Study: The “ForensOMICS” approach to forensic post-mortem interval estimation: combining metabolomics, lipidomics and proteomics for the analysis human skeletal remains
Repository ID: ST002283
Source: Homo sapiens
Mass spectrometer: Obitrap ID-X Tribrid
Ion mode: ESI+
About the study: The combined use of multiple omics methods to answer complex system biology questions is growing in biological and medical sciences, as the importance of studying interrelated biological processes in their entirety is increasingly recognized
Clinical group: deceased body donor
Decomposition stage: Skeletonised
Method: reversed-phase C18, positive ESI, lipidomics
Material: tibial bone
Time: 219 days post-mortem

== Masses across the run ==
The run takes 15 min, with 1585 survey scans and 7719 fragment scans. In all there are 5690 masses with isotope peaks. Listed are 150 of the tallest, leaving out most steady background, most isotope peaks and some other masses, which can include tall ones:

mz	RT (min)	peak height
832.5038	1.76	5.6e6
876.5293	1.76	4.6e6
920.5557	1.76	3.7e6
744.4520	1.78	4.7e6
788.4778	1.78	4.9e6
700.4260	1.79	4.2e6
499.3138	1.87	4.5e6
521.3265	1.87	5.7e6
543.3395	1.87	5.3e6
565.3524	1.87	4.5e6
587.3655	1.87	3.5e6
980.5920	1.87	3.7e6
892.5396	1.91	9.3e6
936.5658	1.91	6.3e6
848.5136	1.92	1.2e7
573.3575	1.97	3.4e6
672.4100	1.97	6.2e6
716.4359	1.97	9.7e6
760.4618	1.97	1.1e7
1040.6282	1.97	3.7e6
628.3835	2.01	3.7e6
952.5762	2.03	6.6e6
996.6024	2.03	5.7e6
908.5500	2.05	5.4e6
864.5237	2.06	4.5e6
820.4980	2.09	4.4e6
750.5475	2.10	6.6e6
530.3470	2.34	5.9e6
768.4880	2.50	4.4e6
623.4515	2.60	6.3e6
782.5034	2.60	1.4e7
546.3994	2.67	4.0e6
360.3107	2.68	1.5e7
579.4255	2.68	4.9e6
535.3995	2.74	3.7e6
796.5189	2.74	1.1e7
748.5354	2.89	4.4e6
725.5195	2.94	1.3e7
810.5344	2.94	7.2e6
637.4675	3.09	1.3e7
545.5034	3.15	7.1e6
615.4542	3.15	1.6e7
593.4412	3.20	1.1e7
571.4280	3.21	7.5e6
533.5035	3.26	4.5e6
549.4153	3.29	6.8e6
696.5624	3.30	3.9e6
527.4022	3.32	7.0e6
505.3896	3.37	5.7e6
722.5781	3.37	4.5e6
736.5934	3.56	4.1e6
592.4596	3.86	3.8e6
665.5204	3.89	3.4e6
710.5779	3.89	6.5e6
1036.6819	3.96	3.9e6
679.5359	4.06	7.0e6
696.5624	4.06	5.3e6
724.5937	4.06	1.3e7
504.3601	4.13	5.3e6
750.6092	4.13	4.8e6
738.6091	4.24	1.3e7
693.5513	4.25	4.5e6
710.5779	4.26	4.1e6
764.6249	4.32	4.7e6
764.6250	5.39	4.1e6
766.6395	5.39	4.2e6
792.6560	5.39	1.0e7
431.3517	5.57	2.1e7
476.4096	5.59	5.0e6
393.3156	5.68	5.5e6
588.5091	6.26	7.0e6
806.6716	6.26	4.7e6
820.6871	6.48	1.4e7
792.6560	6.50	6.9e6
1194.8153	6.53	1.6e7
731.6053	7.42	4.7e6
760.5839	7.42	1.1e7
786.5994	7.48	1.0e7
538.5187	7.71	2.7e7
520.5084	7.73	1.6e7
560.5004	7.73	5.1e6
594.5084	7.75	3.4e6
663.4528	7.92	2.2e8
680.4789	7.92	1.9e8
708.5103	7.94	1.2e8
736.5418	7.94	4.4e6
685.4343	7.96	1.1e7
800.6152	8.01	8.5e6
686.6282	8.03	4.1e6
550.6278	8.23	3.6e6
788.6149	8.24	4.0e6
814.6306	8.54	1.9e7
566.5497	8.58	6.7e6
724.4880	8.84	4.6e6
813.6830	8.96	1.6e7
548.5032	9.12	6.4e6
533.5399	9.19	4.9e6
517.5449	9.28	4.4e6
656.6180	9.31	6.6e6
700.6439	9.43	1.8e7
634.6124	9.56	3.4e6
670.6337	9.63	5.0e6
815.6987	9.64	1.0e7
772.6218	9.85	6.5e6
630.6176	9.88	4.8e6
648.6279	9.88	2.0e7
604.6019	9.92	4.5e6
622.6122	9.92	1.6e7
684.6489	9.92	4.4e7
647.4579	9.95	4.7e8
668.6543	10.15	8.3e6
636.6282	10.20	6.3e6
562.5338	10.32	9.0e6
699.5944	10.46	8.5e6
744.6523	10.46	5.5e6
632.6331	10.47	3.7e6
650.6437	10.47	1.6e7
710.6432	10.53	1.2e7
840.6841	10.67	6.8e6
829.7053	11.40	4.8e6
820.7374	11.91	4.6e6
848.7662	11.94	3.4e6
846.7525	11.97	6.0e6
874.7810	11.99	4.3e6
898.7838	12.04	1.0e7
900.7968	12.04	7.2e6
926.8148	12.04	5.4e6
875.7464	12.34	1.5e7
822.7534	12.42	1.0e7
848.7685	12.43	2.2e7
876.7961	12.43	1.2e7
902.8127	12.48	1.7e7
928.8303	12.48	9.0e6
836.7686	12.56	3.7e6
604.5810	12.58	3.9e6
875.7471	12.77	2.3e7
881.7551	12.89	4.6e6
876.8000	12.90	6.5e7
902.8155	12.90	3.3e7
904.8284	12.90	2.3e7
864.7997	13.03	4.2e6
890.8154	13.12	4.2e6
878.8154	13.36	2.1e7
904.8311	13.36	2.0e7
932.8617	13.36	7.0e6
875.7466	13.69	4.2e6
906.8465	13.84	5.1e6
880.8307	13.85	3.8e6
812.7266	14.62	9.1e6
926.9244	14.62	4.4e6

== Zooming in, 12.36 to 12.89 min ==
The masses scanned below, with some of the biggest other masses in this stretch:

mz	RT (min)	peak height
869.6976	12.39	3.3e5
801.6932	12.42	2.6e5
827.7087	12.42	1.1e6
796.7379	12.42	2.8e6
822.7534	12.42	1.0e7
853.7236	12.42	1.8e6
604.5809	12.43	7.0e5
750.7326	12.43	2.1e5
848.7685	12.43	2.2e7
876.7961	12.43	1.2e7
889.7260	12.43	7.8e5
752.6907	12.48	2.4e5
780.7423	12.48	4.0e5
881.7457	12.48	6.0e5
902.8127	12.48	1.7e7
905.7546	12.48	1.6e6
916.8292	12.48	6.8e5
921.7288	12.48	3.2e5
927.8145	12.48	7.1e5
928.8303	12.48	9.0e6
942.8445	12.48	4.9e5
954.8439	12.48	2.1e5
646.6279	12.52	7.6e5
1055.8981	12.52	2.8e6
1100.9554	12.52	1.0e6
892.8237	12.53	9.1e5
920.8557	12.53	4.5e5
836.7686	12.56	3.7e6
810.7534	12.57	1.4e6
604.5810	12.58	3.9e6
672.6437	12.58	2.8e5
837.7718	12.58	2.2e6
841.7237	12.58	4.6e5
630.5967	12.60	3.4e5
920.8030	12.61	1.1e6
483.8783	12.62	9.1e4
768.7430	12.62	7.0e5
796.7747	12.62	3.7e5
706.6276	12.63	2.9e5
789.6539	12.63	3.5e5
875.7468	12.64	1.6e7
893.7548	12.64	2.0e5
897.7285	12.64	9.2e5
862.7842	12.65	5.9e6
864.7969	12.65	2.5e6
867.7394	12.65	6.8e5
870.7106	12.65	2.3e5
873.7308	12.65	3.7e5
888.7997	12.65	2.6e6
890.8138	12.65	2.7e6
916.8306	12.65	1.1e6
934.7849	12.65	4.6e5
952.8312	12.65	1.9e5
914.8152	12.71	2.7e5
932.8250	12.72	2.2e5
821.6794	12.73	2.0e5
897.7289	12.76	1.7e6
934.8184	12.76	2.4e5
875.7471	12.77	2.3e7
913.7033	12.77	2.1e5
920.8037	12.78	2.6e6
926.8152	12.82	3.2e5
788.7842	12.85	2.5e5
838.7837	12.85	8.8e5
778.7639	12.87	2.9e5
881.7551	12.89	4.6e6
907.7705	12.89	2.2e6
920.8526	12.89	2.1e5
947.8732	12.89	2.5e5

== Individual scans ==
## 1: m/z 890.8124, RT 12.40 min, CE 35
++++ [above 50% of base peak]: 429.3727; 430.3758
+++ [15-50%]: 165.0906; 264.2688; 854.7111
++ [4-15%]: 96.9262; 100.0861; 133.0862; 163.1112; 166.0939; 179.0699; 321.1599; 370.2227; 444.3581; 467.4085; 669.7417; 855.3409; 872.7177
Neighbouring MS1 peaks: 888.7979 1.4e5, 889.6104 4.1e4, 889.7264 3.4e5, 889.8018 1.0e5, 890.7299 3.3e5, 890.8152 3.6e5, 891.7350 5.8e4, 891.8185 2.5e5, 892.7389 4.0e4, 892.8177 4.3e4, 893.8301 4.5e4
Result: Ion formula C56H108NO6+; adduct and structure open. (p = 0.94). Class: Glycerolipids. This scan alone may not settle the call.
Peaks: m/z 163.1112 C11H15O+; m/z 165.0906 C10H13O2+; m/z 179.0699 C10H11O3+; m/z 264.2688 C18H34N+; m/z 429.3727 C29H49O2+; m/z 467.4085 C29H55O4+

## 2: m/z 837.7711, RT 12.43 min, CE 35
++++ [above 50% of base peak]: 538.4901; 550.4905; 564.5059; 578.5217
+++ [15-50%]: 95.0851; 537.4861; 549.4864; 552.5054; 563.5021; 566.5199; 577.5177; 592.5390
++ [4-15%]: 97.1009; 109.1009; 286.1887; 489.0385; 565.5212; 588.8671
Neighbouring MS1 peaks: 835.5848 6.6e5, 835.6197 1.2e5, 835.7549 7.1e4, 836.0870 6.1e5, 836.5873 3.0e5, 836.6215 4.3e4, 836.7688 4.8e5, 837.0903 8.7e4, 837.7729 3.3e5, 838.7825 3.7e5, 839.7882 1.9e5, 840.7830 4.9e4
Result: Ion formula C52H102NO6+; adduct and structure open. The selected precursor is its M+1 isotope peak.

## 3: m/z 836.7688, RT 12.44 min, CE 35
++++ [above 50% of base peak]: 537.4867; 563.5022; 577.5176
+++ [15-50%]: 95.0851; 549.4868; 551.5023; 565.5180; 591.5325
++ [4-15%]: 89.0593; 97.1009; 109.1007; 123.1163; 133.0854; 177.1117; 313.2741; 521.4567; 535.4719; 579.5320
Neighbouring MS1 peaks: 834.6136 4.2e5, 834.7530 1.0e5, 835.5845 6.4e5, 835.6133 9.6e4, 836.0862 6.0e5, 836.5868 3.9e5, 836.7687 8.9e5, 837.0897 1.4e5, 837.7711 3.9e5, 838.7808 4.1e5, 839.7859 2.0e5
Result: Lipid: TG 49:1 (C52H98O6, [M+NH4]+). Only the total of carbons and double bonds is known.
Peaks: m/z 95.0851 C7H11+; m/z 97.1009 C7H13+; m/z 109.1007 C8H13+; m/z 123.1163 C9H15+; m/z 521.4567 C33H61O4+; m/z 535.4719 C34H63O4+; m/z 537.4867 C34H65O4+; m/z 549.4868 C35H65O4+; m/z 551.5023 C35H67O4+; m/z 563.5022 C36H67O4+; m/z 565.5180 C36H69O4+; m/z 577.5176 C37H69O4+; m/z 579.5320 C37H71O4+; m/z 591.5325 C38H71O4+

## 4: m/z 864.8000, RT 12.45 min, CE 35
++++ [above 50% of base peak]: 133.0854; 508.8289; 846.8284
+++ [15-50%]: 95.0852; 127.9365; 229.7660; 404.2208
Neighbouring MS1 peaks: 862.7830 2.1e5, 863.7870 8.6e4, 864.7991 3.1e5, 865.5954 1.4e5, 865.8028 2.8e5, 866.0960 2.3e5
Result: Tentative composition C54H106NO6+. Some main peaks are unassigned, so the spectrum may be mixed.

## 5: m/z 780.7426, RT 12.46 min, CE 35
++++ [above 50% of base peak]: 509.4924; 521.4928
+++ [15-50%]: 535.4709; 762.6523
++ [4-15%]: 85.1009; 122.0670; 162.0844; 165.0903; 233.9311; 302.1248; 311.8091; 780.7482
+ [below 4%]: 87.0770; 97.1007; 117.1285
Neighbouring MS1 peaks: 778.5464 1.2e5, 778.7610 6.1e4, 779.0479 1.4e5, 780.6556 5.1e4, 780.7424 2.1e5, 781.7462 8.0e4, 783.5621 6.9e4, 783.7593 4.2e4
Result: C49H98NO5+; most likely C49H94O5 as [M+NH4]+. No structure assigned. (p = 0.97). Class: Glycerolipids.
Peaks: m/z 85.1009 C6H13+; m/z 165.0903 C10H13O2+; m/z 509.4924 C33H65O3+; m/z 521.4928 C34H65O3+; m/z 780.7482 C49H98NO5+ (precursor)

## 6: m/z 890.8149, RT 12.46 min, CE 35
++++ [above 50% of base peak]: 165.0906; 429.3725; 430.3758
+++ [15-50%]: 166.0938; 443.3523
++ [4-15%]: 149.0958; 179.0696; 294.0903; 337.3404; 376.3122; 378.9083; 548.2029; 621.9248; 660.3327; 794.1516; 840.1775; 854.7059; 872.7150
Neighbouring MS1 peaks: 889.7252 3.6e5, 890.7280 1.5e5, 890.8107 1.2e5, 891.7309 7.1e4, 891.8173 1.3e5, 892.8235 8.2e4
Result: Ion formula C56H108NO6+; adduct and structure open. This scan alone may not settle the call. The spectrum may be mixed.

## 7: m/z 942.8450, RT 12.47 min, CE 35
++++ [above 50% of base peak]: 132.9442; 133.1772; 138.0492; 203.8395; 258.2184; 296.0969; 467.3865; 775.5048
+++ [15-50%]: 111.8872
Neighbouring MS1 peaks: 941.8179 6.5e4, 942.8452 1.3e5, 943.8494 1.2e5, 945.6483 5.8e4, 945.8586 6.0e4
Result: Tentative composition C60H112NO6+. This scan alone may not settle the call. Some main peaks are unassigned, so the spectrum may be mixed.

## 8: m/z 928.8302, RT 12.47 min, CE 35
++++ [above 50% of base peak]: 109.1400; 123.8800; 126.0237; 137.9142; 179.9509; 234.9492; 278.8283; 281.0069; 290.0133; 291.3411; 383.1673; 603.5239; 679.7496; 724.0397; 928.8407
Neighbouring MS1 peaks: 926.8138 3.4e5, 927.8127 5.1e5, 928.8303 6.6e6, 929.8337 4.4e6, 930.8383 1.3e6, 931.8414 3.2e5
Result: Tentative composition C59H110NO6+. Some main peaks are unassigned, so the spectrum may be mixed.

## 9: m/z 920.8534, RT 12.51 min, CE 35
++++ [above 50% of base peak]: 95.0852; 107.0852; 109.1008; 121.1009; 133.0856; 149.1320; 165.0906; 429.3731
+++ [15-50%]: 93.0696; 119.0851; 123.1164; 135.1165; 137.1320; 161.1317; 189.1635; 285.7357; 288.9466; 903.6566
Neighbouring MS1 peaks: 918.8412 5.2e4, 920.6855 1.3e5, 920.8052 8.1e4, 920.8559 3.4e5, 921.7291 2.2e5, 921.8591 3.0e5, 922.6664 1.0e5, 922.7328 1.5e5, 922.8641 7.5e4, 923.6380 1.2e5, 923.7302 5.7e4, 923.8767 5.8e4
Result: Low-mass fragments fit 165.0906 C10H13O2+, 161.1317 C12H17+, 149.1320 C11H17+, 137.1320 C10H17+, 135.1165 C10H15+, 123.1164 C9H15+, 121.1009 C9H13+, 119.0851 C9H11+, 109.1008 C8H13+, 107.0852 C8H11+, 95.0852 C7H11+, 93.0696 C7H9+. No formula scored well. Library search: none.

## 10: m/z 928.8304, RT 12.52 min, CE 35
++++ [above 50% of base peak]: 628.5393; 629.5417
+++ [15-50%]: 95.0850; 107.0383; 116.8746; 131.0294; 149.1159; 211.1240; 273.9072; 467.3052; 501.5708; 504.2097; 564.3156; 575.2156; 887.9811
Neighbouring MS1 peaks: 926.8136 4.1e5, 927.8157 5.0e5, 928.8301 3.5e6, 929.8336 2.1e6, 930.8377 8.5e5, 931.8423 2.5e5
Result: Tentative composition C59H110NO6+.

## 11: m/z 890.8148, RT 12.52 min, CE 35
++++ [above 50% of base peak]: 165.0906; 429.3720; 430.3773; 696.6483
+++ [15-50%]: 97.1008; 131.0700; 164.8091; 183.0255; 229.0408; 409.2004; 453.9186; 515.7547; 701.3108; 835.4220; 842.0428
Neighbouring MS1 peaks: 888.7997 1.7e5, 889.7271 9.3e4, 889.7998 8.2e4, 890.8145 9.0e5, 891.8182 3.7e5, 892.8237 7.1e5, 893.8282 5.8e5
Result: Tentative composition C56H108NO6+.

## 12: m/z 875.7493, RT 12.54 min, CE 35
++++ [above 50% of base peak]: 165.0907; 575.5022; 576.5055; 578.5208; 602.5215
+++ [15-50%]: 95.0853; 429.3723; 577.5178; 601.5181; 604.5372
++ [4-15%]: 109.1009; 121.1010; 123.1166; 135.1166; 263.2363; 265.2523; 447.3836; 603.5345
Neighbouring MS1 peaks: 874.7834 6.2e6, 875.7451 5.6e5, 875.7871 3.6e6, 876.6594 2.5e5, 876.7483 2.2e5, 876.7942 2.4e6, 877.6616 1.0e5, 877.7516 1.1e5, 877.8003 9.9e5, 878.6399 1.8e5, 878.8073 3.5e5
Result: Low-mass fragments fit 165.0907 C10H13O2+, 135.1166 C10H15+, 123.1166 C9H15+, 121.1010 C9H13+, 109.1009 C8H13+, 95.0853 C7H11+. No formula scored well. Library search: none. The spectrum may be mixed.

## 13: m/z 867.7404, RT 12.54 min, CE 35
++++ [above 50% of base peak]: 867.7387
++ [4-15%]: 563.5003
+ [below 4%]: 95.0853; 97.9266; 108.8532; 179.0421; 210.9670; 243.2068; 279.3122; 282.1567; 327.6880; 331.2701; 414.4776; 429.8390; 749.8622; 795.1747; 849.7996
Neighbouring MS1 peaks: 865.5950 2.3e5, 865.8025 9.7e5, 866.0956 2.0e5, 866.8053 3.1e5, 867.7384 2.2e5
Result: Tentative composition C56H99O6+. This scan alone may not settle the call.

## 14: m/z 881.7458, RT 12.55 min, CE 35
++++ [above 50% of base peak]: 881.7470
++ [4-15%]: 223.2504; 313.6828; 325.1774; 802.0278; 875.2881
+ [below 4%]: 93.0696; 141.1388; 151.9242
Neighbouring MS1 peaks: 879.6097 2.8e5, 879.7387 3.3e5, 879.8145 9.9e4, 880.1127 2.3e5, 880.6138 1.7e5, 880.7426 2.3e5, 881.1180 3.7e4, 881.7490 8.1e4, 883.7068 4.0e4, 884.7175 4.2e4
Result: Tentative composition C55H100NaO6+. The selected precursor is its M+2 isotope peak.

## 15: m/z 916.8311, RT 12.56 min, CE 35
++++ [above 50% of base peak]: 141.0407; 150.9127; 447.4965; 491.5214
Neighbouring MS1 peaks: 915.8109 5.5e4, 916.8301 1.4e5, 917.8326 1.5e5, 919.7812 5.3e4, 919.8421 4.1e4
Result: Tentative composition C58H110NO6+.

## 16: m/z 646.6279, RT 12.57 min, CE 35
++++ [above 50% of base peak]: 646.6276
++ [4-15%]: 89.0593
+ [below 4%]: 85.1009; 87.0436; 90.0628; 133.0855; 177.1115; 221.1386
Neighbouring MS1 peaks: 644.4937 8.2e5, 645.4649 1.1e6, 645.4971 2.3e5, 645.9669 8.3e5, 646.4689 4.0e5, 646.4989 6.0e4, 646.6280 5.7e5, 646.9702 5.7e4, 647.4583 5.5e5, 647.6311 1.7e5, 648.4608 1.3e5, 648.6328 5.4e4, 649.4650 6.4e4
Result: Low-mass fragments fit 89.0593 C4H9O2+, 87.0436 C4H7O2+, 85.1009 C6H13+. No formula scored well. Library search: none.

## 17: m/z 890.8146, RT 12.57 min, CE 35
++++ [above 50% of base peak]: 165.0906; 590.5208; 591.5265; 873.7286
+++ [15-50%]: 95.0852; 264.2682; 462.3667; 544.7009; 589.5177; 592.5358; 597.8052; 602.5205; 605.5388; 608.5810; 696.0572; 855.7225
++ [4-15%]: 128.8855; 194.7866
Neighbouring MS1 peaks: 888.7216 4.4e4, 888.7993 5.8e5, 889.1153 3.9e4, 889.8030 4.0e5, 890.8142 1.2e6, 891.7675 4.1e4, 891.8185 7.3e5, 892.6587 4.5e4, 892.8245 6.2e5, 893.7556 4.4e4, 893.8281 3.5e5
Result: Tentative composition C56H108NO6+.

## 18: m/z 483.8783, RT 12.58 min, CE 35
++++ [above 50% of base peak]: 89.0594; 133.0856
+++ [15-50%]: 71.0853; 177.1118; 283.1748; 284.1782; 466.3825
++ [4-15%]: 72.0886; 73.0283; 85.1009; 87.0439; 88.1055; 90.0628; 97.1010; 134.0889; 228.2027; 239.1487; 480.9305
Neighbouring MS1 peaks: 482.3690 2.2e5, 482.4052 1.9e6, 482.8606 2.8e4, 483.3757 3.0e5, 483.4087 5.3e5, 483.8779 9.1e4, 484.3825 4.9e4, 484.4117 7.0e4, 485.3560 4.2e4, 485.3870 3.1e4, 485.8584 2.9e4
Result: Low-mass fragments fit 97.1010 C7H13+, 89.0594 C4H9O2+, 87.0439 C4H7O2+, 85.1009 C6H13+, 73.0283 C3H5O2+, 71.0853 C5H11+. No formula scored well. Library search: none. The spectrum may be mixed.

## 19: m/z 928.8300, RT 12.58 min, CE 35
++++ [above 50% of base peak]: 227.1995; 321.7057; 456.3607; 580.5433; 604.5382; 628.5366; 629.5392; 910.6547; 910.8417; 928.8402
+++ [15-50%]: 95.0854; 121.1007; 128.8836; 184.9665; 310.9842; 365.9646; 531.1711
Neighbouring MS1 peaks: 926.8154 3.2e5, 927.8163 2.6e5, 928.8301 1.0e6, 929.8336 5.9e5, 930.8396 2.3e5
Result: Ion formula C59H110NO6+; adduct and structure open.

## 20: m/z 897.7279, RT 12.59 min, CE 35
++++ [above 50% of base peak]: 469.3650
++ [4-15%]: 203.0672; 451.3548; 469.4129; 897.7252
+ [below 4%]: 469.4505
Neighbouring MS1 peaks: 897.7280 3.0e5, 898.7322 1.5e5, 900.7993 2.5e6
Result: Tentative composition C55H102KO6+.
Peaks: m/z 203.0672 C7H16KO4+; m/z 897.7252 C55H102KO6+ (precursor)

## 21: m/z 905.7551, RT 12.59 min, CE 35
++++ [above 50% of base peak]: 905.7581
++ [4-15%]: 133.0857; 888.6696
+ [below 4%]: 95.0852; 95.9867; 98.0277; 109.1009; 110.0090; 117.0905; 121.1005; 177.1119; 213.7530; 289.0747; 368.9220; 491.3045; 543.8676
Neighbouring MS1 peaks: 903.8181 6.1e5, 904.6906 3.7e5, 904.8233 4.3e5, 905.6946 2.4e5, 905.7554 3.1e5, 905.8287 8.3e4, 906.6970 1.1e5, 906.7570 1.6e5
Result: Tentative composition C59H101O6+. This scan alone may not settle the call. The spectrum may be mixed.

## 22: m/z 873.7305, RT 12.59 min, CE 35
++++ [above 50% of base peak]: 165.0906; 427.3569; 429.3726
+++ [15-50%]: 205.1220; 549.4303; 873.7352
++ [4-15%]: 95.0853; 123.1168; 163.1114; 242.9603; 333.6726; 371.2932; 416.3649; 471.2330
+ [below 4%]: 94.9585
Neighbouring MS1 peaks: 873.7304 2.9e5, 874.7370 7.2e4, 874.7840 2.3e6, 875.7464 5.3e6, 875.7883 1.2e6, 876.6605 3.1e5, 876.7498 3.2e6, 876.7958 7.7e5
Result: Tentative composition C58H97O5+. (p = 0.57).
Peaks: m/z 95.0853 C7H11+; m/z 123.1168 C9H15+; m/z 163.1114 C11H15O+; m/z 165.0906 C10H13O2+; m/z 205.1220 C13H17O2+; m/z 371.2932 C25H39O2+; m/z 427.3569 C29H47O2+; m/z 429.3726 C29H49O2+; m/z 549.4303 C37H57O3+; m/z 873.7352 C58H97O5+ (precursor)

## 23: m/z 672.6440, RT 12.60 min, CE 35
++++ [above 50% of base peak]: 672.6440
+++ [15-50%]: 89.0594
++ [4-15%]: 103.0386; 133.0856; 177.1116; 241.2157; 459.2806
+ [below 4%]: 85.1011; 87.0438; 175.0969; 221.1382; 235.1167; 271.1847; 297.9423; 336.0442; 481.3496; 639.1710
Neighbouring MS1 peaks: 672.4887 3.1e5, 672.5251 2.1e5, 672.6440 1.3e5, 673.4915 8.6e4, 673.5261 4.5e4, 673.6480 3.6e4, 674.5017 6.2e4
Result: Low-mass fragments fit 103.0386 C4H7O3+, 89.0594 C4H9O2+, 87.0438 C4H7O2+, 85.1011 C6H13+. No formula scored well. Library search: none. The spectrum may be mixed.

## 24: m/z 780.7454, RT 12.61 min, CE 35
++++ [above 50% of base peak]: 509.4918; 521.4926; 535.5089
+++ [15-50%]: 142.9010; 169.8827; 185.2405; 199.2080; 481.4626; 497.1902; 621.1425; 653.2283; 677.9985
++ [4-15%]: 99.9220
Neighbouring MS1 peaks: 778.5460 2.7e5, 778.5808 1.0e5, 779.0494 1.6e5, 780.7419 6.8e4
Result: Tentative composition C49H98NO5+. This scan alone may not settle the call.

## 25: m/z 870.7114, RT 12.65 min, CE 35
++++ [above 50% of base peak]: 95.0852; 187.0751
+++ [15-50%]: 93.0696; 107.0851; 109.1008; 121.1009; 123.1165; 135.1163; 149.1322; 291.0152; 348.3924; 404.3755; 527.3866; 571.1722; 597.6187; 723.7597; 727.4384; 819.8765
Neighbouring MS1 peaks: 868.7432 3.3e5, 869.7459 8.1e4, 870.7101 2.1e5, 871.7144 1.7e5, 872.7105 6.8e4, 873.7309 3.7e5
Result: Low-mass fragments fit 149.1322 C11H17+, 135.1163 C10H15+, 123.1165 C9H15+, 121.1009 C9H13+, 109.1008 C8H13+, 107.0851 C8H11+, 95.0852 C7H11+, 93.0696 C7H9+. No formula scored well. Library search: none.

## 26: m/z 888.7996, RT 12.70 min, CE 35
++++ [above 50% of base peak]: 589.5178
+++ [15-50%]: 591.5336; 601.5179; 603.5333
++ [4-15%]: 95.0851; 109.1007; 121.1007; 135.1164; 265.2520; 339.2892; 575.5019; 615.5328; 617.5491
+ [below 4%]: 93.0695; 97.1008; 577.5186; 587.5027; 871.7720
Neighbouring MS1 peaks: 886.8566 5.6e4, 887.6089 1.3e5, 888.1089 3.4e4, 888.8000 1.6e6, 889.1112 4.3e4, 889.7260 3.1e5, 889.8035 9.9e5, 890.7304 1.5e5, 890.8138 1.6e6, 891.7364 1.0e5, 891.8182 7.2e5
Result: [M+NH4]+ of TG 53:3, C56H102O6 (rule-based lipid annotation).
Peaks: m/z 95.0851 C7H11+; m/z 109.1007 C8H13+; m/z 121.1007 C9H13+; m/z 135.1164 C10H15+; m/z 265.2520 C18H33O+; m/z 339.2892 C21H39O3+; m/z 575.5019 C37H67O4+; m/z 589.5178 C38H69O4+; m/z 591.5336 C38H71O4+; m/z 601.5179 C39H69O4+; m/z 603.5333 C39H71O4+; m/z 615.5328 C40H71O4+; m/z 617.5491 C40H73O4+

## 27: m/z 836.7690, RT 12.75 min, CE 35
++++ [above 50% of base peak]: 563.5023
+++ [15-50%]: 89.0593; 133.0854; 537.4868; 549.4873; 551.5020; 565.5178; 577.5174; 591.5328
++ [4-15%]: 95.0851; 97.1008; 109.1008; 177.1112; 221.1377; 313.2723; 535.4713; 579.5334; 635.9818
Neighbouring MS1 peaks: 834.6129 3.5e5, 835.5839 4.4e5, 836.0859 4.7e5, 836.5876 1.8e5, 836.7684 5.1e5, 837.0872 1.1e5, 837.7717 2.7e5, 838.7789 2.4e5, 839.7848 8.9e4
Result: Level 3: TG 49:1 | C52H98O6 | [M+NH4]+.
Peaks: m/z 95.0851 C7H11+; m/z 97.1008 C7H13+; m/z 109.1008 C8H13+; m/z 313.2723 C19H37O3+; m/z 535.4713 C34H63O4+; m/z 537.4868 C34H65O4+; m/z 549.4873 C35H65O4+; m/z 551.5020 C35H67O4+; m/z 563.5023 C36H67O4+; m/z 565.5178 C36H69O4+; m/z 577.5174 C37H69O4+; m/z 579.5334 C37H71O4+; m/z 591.5328 C38H71O4+

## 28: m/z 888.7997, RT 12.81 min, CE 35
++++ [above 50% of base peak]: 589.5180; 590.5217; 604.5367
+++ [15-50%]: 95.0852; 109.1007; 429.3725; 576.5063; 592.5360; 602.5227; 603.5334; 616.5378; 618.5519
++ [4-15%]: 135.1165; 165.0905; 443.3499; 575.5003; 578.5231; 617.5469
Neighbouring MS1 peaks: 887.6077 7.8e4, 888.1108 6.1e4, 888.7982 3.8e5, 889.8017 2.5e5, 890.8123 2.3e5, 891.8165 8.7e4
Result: [M+NH4]+ of TG 53:3, C56H102O6 (rule-based lipid annotation).
Peaks: m/z 95.0852 C7H11+; m/z 109.1007 C8H13+; m/z 135.1165 C10H15+; m/z 165.0905 C10H13O2+; m/z 429.3725 C29H49O2+; m/z 443.3499 C29H47O3+; m/z 575.5003 C37H67O4+; m/z 589.5180 C38H69O4+; m/z 603.5334 C39H71O4+; m/z 617.5469 C40H73O4+

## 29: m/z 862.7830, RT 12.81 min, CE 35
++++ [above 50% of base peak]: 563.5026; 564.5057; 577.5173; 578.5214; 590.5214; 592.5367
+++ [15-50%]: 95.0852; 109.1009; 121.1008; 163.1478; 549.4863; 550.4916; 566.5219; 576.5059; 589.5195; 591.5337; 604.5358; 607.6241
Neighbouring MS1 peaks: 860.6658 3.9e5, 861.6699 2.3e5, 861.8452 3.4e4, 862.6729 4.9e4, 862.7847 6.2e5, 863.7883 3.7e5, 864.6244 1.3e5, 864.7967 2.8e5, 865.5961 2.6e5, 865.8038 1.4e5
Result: triacylglycerol; TG 51:2; C54H100O6; [M+NH4]+.
Peaks: m/z 95.0852 C7H11+; m/z 109.1009 C8H13+; m/z 121.1008 C9H13+; m/z 163.1478 C12H19+; m/z 549.4863 C35H65O4+; m/z 563.5026 C36H67O4+; m/z 577.5173 C37H69O4+; m/z 591.5337 C38H71O4+

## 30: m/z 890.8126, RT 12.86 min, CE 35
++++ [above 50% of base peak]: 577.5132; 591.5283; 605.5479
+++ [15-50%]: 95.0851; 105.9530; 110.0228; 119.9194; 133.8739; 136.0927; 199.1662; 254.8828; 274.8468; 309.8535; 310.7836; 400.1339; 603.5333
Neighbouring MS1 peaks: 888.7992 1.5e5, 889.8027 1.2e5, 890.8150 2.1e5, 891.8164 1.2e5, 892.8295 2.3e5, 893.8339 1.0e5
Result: Ion formula C56H108NO6+; adduct and structure open. This scan alone may not settle the call. Some main peaks are unassigned, so the spectrum may be mixed.

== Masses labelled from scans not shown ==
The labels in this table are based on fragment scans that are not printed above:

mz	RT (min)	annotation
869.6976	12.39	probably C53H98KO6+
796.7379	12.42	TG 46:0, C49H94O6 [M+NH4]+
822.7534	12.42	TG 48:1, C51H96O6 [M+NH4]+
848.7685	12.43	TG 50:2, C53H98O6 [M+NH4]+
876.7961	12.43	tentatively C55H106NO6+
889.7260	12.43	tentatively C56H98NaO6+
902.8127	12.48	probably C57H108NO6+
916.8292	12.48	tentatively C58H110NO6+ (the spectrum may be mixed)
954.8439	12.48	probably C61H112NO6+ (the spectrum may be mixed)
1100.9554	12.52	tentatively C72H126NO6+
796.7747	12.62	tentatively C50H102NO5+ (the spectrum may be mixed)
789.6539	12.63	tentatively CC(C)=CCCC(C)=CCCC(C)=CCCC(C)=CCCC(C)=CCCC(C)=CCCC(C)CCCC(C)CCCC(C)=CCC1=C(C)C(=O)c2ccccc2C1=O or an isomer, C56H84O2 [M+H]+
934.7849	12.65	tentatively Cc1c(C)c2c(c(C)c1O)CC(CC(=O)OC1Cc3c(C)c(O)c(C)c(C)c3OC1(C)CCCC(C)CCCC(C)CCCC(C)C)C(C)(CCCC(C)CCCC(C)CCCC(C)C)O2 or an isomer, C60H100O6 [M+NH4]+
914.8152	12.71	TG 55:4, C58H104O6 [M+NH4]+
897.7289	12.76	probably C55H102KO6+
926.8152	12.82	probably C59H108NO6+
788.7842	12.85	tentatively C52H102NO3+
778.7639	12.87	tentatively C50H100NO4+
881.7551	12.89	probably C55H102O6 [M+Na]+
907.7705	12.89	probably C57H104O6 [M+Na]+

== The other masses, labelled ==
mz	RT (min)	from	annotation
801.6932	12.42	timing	probably [M+Na]+ of the molecule that gives 796.7379 (TG 46:0)
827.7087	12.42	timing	probably [M+Na]+ of the molecule that gives 822.7534 (TG 48:1)
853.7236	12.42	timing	probably [M+Na]+ of the molecule that gives 848.7685 (TG 50:2)
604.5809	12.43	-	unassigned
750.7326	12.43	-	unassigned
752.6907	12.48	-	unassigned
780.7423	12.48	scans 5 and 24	probably C49H94O5 [M+NH4]+
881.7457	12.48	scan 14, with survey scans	probably an isotope peak of 879.7391
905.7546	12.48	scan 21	tentatively C59H101O6+ (the spectrum may be mixed)
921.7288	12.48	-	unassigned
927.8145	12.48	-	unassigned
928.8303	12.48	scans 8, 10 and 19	tentatively C59H110NO6+ (the spectrum may be mixed)
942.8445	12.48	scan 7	tentatively C60H112NO6+ (the spectrum may be mixed)
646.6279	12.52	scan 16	unassigned
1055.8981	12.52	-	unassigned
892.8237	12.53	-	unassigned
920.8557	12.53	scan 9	unassigned
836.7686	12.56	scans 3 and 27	TG 49:1, C52H98O6 [M+NH4]+
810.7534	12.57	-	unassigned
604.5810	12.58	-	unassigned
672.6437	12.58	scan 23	unassigned
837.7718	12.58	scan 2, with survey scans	probably an isotope peak of 836.7686
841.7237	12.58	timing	probably [M+Na]+ of the molecule that gives 836.7686 (TG 49:1)
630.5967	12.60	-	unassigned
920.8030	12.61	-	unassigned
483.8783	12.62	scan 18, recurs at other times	unassigned (perhaps background, or a peak's tail)
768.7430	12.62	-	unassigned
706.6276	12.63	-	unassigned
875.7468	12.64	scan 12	unassigned
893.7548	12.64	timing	probably [M+Na]+ of the molecule that gives 888.7997 (TG 53:3)
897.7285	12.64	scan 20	tentatively C55H102KO6+
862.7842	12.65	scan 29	TG 51:2, C54H100O6 [M+NH4]+
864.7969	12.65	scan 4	tentatively C54H106NO6+ (the spectrum may be mixed)
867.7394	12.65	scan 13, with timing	tentatively C56H99O6+, though it may just be [M+Na]+ of the molecule that gives 862.7842 (TG 51:2)
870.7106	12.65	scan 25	unassigned
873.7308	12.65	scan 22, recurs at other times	tentatively C58H97O5+ (perhaps background, or a peak's tail)
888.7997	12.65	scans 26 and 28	TG 53:3, C56H102O6 [M+NH4]+
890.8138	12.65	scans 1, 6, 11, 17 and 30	probably C56H108NO6+
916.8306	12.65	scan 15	tentatively C58H110NO6+
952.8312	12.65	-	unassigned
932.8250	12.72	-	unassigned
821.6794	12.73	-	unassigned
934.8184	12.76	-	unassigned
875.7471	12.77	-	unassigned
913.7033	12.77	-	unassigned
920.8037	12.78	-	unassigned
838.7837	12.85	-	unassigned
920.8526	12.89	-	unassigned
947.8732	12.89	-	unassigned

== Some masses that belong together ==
- At 12.42 min, 2 masses probably come from one molecule, TG 48:1 (C51H96O6): 822.7534 [M+NH4]+ and 827.7087 [M+Na]+.
- At 12.42 min, 2 masses probably come from one molecule, TG 46:0 (C49H94O6): 796.7379 [M+NH4]+ and 801.6932 [M+Na]+.
- At 12.43 min, 2 masses probably come from one molecule, TG 50:2 (C53H98O6): 848.7685 [M+NH4]+ and 853.7236 [M+Na]+.
- At 12.56 min, 2 masses probably come from one molecule, TG 49:1 (C52H98O6): 836.7686 [M+NH4]+ and 841.7237 [M+Na]+.
- At 12.65 min, 2 masses probably come from one molecule, TG 53:3 (C56H102O6): 888.7997 [M+NH4]+ and 893.7548 [M+Na]+.